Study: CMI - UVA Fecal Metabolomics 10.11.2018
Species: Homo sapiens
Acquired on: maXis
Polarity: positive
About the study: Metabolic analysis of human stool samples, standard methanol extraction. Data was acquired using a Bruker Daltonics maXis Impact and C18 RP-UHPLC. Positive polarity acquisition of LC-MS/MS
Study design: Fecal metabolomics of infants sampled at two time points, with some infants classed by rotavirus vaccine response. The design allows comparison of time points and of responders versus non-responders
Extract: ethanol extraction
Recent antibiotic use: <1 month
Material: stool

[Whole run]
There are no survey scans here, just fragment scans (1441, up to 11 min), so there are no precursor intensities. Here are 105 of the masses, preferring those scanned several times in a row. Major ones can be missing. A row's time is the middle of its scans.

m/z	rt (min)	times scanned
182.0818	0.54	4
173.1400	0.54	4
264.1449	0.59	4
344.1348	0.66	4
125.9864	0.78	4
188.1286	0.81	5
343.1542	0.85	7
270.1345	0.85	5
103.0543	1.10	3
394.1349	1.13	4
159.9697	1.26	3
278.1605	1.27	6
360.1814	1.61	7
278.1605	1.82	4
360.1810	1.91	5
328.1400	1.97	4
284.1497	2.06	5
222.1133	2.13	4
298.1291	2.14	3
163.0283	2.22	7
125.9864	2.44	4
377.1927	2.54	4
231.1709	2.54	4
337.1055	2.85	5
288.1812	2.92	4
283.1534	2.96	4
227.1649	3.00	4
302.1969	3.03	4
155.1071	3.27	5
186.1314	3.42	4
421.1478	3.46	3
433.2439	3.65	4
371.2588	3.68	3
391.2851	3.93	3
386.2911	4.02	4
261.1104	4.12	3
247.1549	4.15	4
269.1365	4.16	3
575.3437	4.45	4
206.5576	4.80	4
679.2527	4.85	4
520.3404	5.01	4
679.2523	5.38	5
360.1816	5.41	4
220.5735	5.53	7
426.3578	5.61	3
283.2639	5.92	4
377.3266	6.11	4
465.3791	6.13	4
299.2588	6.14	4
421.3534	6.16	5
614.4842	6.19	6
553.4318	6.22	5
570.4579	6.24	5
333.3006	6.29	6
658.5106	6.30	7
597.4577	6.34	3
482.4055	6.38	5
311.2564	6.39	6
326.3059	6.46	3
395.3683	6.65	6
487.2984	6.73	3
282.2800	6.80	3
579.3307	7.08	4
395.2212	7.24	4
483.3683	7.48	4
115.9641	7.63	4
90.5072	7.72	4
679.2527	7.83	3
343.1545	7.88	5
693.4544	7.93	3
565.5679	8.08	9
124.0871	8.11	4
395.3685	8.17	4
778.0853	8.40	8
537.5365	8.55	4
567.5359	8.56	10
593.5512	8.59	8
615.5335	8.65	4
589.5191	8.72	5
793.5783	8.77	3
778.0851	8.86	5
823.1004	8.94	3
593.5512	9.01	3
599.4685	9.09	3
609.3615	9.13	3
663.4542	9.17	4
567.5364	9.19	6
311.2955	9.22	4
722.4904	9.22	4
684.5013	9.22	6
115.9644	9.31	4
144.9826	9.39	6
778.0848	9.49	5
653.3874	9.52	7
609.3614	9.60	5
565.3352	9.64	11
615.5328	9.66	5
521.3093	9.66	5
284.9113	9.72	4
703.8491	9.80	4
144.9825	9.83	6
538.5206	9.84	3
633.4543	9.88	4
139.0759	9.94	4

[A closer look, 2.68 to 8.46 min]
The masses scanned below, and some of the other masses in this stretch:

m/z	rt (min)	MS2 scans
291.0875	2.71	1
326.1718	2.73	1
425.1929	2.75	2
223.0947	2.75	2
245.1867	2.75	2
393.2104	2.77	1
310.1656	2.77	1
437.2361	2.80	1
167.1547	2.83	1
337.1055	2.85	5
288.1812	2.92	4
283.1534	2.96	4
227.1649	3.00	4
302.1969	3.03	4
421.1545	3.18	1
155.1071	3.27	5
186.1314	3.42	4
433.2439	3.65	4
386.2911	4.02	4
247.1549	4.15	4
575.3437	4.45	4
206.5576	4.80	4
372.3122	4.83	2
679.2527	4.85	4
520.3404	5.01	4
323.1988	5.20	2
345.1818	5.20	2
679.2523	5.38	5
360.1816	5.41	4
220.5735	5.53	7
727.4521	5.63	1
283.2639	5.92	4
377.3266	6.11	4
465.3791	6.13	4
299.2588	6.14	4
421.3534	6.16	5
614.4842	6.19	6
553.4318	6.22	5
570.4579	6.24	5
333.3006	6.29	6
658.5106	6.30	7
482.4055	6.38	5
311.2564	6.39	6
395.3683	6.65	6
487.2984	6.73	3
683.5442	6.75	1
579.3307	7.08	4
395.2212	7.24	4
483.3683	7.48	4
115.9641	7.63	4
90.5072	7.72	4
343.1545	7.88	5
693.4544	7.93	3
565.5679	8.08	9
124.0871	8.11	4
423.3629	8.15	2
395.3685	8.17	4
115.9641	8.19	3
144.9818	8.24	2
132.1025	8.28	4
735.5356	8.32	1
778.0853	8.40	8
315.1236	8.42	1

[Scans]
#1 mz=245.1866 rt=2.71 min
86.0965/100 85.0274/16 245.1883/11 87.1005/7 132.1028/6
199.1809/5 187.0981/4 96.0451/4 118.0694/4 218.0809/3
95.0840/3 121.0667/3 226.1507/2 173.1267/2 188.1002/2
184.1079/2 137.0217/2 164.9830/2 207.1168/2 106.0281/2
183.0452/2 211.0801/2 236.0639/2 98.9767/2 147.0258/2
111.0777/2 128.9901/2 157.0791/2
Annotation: C12H25N2O3+; most likely C12H24N2O3 as [M+H]+. No structure assigned. (p = 0.85). Class: Carboxylic acids and derivatives. This scan alone may not settle the call.
Fragment ions: 86.0965 C5H12N+ | 132.1028 C6H14NO2+ | 199.1809 C11H23N2O+ | 245.1883 C12H25N2O3+ precursor
Structure candidates for C12H24N2O3 [M+H]+, most likely first: 0.23 Leucylleucine, CC(C)CC(N)C(=O)NC(CC(C)C)C(=O)O | 0.09 H-Leu-Ile-OH, CCC(C)C(NC(=O)C(N)CC(C)C)C(=O)O | 0.04 H-Ile-Leu-OH, CCC(C)C(N)C(=O)NC(CC(C)C)C(=O)O | 0.64 none of these

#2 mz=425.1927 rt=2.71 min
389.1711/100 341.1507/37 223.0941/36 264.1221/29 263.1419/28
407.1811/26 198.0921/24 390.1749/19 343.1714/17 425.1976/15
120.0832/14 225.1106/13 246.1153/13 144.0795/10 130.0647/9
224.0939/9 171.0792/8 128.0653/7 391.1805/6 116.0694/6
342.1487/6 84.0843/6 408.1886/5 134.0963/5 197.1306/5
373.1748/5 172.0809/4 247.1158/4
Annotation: C20H29N2O8+; most likely C20H28N2O8 as [M+H]+. No structure assigned. (p = 0.91). Class: Carboxylic acids and derivatives. This scan alone may not settle the call.
Fragment ions: 130.0647 C9H8N+ | 134.0963 C9H12N+ | 198.0921 C13H12NO+ | 246.1153 C17H14N2+• | 341.1507 C19H21N2O4+ | 389.1711 C20H25N2O6+ | 407.1811 C20H27N2O7+ | 425.1976 C20H29N2O8+ precursor
Structure candidates for C20H28N2O8 [M+H]+, most likely first: 0.17 O=C(CNC(Cc1ccccc1)C(=O)N1CCCC1C(=O)O)C(O)C(O)C(O)CO (in silico) | 0.04 O=C(O)C1CCCN1C(=O)C(Cc1ccccc1)NCC1(O)OC(CO)C(O)C1O (in silico) | 0.79 none of these

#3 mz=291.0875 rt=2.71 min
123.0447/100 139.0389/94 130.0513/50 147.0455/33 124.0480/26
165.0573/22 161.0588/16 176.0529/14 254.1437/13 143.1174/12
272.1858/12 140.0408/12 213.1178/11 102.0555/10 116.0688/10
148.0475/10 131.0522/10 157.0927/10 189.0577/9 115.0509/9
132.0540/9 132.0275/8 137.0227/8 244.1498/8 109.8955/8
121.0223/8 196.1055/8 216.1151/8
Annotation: Tentatively epicatechin, Oc1cc(O)c2c(c1)OC(c1ccc(O)c(O)c1)C(O)C2 (C15H14O6, [M+H]+).

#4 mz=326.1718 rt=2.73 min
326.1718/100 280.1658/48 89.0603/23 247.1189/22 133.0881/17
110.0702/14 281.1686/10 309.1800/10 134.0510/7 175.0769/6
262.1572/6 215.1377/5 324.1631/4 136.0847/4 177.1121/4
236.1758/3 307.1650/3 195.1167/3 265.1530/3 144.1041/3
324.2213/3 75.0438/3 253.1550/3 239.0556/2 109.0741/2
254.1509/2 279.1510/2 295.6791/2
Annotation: C15H24N3O5+; most likely C15H23N3O5 as [M+H]+. No structure assigned. This scan alone may not settle the call. (p = 0.73).
Fragment ions: 75.0438 C3H7O2+ | 89.0603 C4H9O2+ | 133.0881 C9H11N+• | 177.1121 C8H17O4+ | 236.1758 C13H22N3O+ | 253.1550 C13H21N2O3+ | 254.1509 C12H20N3O3+ | 280.1658 C14H22N3O3+ | 326.1718 C15H24N3O5+ precursor
Structure candidates for C15H23N3O5 [M+H]+, most likely first: 0.10 O=C(O)CCCCCCCC(=O)NC(Cc1cnc[nH]1)C(=O)O (in silico) | 0.90 none of these

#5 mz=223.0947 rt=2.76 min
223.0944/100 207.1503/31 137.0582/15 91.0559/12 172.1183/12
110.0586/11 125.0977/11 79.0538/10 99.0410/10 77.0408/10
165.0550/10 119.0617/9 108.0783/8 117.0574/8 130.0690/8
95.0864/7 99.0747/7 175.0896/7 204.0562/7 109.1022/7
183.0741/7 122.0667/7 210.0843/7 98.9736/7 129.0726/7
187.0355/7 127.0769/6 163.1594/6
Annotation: Ion formula probably C10H16NaO4+. This scan alone may not settle the call.

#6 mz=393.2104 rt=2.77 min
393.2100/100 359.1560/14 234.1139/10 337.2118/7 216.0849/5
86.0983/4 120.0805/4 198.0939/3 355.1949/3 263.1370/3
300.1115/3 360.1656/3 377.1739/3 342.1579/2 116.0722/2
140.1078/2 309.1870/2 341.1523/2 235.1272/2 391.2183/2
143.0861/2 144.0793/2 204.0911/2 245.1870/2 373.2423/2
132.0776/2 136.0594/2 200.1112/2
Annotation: By mass alone: 143.0861 C11H11+, 140.1078 C8H14NO+, 120.0805 C8H10N+. Commonly read as 120.0805 (phenylalanine immonium), though other structures fit.

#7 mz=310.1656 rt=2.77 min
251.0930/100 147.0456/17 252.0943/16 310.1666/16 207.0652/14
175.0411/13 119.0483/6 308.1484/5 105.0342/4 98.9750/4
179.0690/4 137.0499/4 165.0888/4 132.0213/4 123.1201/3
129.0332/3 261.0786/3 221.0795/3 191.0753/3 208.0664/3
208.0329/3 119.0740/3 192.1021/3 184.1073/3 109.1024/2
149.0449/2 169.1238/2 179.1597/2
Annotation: Ion formula probably C16H24NO5+. This spectrum alone may not be enough to confirm it.

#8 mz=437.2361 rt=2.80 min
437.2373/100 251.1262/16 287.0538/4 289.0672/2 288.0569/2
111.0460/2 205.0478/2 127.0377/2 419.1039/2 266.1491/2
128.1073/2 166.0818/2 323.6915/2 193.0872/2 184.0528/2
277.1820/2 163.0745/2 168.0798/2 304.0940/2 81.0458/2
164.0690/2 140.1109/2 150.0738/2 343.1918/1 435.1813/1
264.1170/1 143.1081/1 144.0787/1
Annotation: Ion formula probably C18H38NaO10+. Another ion of the same compound would help confirm this.

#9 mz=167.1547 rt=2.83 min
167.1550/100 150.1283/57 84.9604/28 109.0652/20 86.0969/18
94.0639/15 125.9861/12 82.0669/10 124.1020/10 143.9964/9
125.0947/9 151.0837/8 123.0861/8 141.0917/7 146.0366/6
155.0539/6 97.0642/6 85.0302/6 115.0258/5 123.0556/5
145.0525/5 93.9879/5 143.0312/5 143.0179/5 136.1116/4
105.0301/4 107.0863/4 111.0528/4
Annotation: Ion formula probably C10H19N2+.

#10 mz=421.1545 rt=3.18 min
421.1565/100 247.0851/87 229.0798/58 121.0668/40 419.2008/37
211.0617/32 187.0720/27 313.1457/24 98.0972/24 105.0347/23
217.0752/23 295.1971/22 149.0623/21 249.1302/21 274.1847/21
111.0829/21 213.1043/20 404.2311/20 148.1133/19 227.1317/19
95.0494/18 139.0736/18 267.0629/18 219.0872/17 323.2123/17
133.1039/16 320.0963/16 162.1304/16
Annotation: By mass alone: 98.0972 C6H12N+, 95.0494 C6H7O+.

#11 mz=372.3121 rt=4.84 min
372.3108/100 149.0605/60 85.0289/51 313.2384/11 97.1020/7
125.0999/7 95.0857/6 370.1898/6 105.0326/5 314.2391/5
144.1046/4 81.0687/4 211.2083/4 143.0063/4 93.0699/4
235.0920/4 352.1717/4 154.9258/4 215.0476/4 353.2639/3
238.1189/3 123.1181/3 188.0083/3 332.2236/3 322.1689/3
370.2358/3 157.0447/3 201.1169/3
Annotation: Ion formula probably C21H42NO4+. (p = 0.88). Class: Fatty Acyls.
Fragment ions: 85.0289 C4H5O2+ | 93.0699 C7H9+ | 95.0857 C7H11+ | 97.1020 C7H13+ | 149.0605 C9H9O2+ | 313.2384 C18H33O4+ | 372.3108 C21H42NO4+ precursor

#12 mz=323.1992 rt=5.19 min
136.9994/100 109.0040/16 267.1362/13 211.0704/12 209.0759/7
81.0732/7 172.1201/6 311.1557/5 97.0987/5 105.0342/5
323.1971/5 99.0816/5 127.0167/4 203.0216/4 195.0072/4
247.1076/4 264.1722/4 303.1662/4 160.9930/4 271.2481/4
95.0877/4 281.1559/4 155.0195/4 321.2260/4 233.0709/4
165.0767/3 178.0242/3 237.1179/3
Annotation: Tentatively butyl 3-dibutoxyphosphorylpropanoate, CCCCOC(=O)CCP(=O)(OCCCC)OCCCC (C15H31O5P, [M+H]+). (p = 0.68). Class: Organic phosphonic acids and derivatives. This scan alone may not settle the call.
Fragment ions: 99.0816 C6H11O+ | 105.0342 C7H5O+ | 127.0167 C2H8O4P+ | 136.9994 C3H6O4P+ | 267.1362 C11H24O5P+ | 323.1971 C15H32O5P+ precursor
Structure candidates for C15H31O5P [M+H]+, most likely first: 0.68 butyl 3-dibutoxyphosphorylpropanoate, CCCCOC(=O)CCP(=O)(OCCCC)OCCCC | 0.32 none of these

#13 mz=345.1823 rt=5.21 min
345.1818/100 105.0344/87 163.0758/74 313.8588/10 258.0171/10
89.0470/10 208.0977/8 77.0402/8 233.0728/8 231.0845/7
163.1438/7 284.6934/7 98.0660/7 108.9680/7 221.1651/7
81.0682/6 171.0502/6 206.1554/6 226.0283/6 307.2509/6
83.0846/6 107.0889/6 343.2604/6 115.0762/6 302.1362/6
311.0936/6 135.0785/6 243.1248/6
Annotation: Comes out with scan 12, and the two masses fit one molecule, C15H31O5P, as [M+H]+ there and [M+Na]+ here. Without that clue: C19H25N2O4+; most likely C19H24N2O4 as [M+H]+. No structure assigned. This scan alone may not settle the call. (p = 0.78).
Fragment ions: 105.0344 C7H5O+ | 115.0762 C6H11O2+ | 163.0758 C10H11O2+ | 163.1438 C7H19N2O2+ | 208.0977 C11H14NO3+ | 221.1651 C13H21N2O+ | 345.1818 C19H25N2O4+ precursor

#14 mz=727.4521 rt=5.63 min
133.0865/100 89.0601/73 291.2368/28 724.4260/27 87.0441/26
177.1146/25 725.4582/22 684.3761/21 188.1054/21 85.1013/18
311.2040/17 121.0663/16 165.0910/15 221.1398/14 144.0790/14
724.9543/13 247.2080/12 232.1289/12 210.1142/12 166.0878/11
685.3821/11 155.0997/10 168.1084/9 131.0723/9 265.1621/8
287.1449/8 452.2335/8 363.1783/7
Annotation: By mass alone: 133.0865 C6H13O3+, 89.0601 C4H9O2+, 87.0441 C4H7O2+, 85.1013 C6H13+. Commonly read as 133.0865 (polyethylene glycol unit), 89.0601 (polyethylene glycol unit), though other structures fit.

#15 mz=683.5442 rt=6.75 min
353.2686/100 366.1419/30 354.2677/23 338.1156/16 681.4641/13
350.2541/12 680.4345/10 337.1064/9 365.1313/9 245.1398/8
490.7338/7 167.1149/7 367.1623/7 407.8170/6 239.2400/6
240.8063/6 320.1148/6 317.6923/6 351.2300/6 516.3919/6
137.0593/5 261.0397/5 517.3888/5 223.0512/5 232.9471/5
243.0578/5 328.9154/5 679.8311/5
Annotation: The ion is C38H76NaO8+. This scan alone may not settle the call. (p = 0.94).
Fragment ions: 137.0593 C8H9O2+ | 245.1398 C12H21O5+ | 353.2686 C21H37O4+

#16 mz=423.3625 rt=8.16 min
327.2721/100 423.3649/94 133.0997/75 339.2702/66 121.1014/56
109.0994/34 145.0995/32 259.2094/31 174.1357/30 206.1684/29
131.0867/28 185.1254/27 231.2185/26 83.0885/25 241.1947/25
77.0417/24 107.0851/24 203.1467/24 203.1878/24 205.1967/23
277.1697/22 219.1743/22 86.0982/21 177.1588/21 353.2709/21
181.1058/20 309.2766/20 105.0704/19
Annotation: By mass alone: 121.1014 C9H13+, 105.0704 C8H9+.

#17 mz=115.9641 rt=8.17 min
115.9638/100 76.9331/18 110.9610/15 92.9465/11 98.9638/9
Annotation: Likely inorganic or metal-containing ion. (p = 0.65)

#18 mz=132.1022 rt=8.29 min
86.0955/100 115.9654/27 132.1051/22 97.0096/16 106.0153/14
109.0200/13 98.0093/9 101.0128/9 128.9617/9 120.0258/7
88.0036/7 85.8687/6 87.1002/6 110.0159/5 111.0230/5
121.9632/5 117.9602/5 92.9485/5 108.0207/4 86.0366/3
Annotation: The ion is C6H14NO2+. This scan alone may not settle the call.

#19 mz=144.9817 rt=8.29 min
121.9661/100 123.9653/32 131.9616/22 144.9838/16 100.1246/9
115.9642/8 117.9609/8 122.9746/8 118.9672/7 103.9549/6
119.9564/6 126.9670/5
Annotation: Likely inorganic or metal-containing ion. (p = 0.80)

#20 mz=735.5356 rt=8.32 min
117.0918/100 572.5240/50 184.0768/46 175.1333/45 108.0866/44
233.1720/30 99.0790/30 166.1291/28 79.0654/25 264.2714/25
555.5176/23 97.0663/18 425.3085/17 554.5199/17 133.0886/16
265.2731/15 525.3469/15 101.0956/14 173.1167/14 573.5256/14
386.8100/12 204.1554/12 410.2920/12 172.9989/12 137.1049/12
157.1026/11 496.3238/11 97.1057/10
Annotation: By mass alone: 117.0918 C6H13O2+.

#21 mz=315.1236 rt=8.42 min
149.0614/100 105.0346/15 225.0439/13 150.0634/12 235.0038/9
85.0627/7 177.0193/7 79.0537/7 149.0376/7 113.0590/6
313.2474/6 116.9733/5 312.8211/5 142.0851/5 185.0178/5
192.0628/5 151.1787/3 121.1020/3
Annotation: The ion is C18H19O5+. This scan alone may not settle the call. Some main peaks are unassigned, so the spectrum may be mixed.

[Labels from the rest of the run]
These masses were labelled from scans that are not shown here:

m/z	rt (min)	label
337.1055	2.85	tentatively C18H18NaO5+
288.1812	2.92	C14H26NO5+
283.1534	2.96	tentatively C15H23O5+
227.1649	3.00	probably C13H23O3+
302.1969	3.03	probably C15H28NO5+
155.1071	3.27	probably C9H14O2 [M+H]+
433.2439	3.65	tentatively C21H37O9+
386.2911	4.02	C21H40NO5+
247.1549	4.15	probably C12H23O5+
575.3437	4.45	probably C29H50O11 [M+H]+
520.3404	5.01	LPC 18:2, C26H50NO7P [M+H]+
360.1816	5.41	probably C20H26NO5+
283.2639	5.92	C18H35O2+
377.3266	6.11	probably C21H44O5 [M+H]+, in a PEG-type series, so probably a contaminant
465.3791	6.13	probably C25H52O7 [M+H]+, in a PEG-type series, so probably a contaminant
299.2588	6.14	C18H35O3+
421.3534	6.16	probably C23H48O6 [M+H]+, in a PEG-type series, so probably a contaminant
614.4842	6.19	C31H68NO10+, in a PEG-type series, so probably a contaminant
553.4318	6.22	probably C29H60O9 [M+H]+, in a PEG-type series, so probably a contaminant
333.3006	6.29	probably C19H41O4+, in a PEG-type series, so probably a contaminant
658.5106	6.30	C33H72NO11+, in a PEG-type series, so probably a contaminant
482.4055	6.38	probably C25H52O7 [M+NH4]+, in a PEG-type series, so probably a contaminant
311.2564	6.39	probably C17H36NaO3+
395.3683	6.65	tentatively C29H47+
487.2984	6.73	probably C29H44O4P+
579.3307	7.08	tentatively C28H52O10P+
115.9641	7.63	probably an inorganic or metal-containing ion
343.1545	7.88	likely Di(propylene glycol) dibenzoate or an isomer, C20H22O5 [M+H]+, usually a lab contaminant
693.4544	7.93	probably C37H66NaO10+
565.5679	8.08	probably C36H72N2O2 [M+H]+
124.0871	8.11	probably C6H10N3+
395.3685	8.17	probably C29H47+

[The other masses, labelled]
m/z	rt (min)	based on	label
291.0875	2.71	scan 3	tentatively epicatechin, C15H14O6 [M+H]+
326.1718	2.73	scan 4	probably C15H23N3O5 [M+H]+
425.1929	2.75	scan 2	probably C20H28N2O8 [M+H]+
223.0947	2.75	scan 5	tentatively C10H16NaO4+
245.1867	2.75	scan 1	probably C12H24N2O3 [M+H]+
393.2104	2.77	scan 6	unlabelled
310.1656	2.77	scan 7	tentatively C16H24NO5+
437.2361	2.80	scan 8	tentatively C18H38NaO10+
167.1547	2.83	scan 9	tentatively C10H19N2+
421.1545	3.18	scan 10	unlabelled
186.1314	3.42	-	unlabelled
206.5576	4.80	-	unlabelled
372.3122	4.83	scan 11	tentatively C21H42NO4+
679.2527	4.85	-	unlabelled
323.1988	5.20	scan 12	tentatively butyl 3-dibutoxyphosphorylpropanoate, C15H31O5P [M+H]+, usually a lab contaminant
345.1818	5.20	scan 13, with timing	probably C19H24N2O4 [M+H]+, though it may just be [M+Na]+ of the molecule that gives 323.1988 (tentatively butyl 3-dibutoxyphosphorylpropanoate), usually a lab contaminant
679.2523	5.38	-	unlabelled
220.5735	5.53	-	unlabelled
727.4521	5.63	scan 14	unlabelled
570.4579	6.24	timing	probably [M+NH4]+ of the molecule that gives 553.4318 (C29H60O9), in a PEG-type series, so probably a contaminant
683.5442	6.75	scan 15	probably C38H76NaO8+
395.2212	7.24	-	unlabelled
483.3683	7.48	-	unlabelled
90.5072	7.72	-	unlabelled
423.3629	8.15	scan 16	unlabelled
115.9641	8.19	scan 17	probably an inorganic or metal-containing ion
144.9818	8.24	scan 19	probably an inorganic or metal-containing ion
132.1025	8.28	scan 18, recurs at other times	probably C6H14NO2+ (perhaps background, or a peak's tail)
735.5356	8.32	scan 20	unlabelled
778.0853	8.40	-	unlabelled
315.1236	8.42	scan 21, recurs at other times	probably C18H19O5+ (the spectrum may be mixed) (perhaps background, or a peak's tail)

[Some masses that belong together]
- At 6.22 min, 2 masses probably come from one molecule, C29H60O9, in a PEG-type series, so probably a contaminant: 553.4318 [M+H]+ and 570.4579 [M+NH4]+.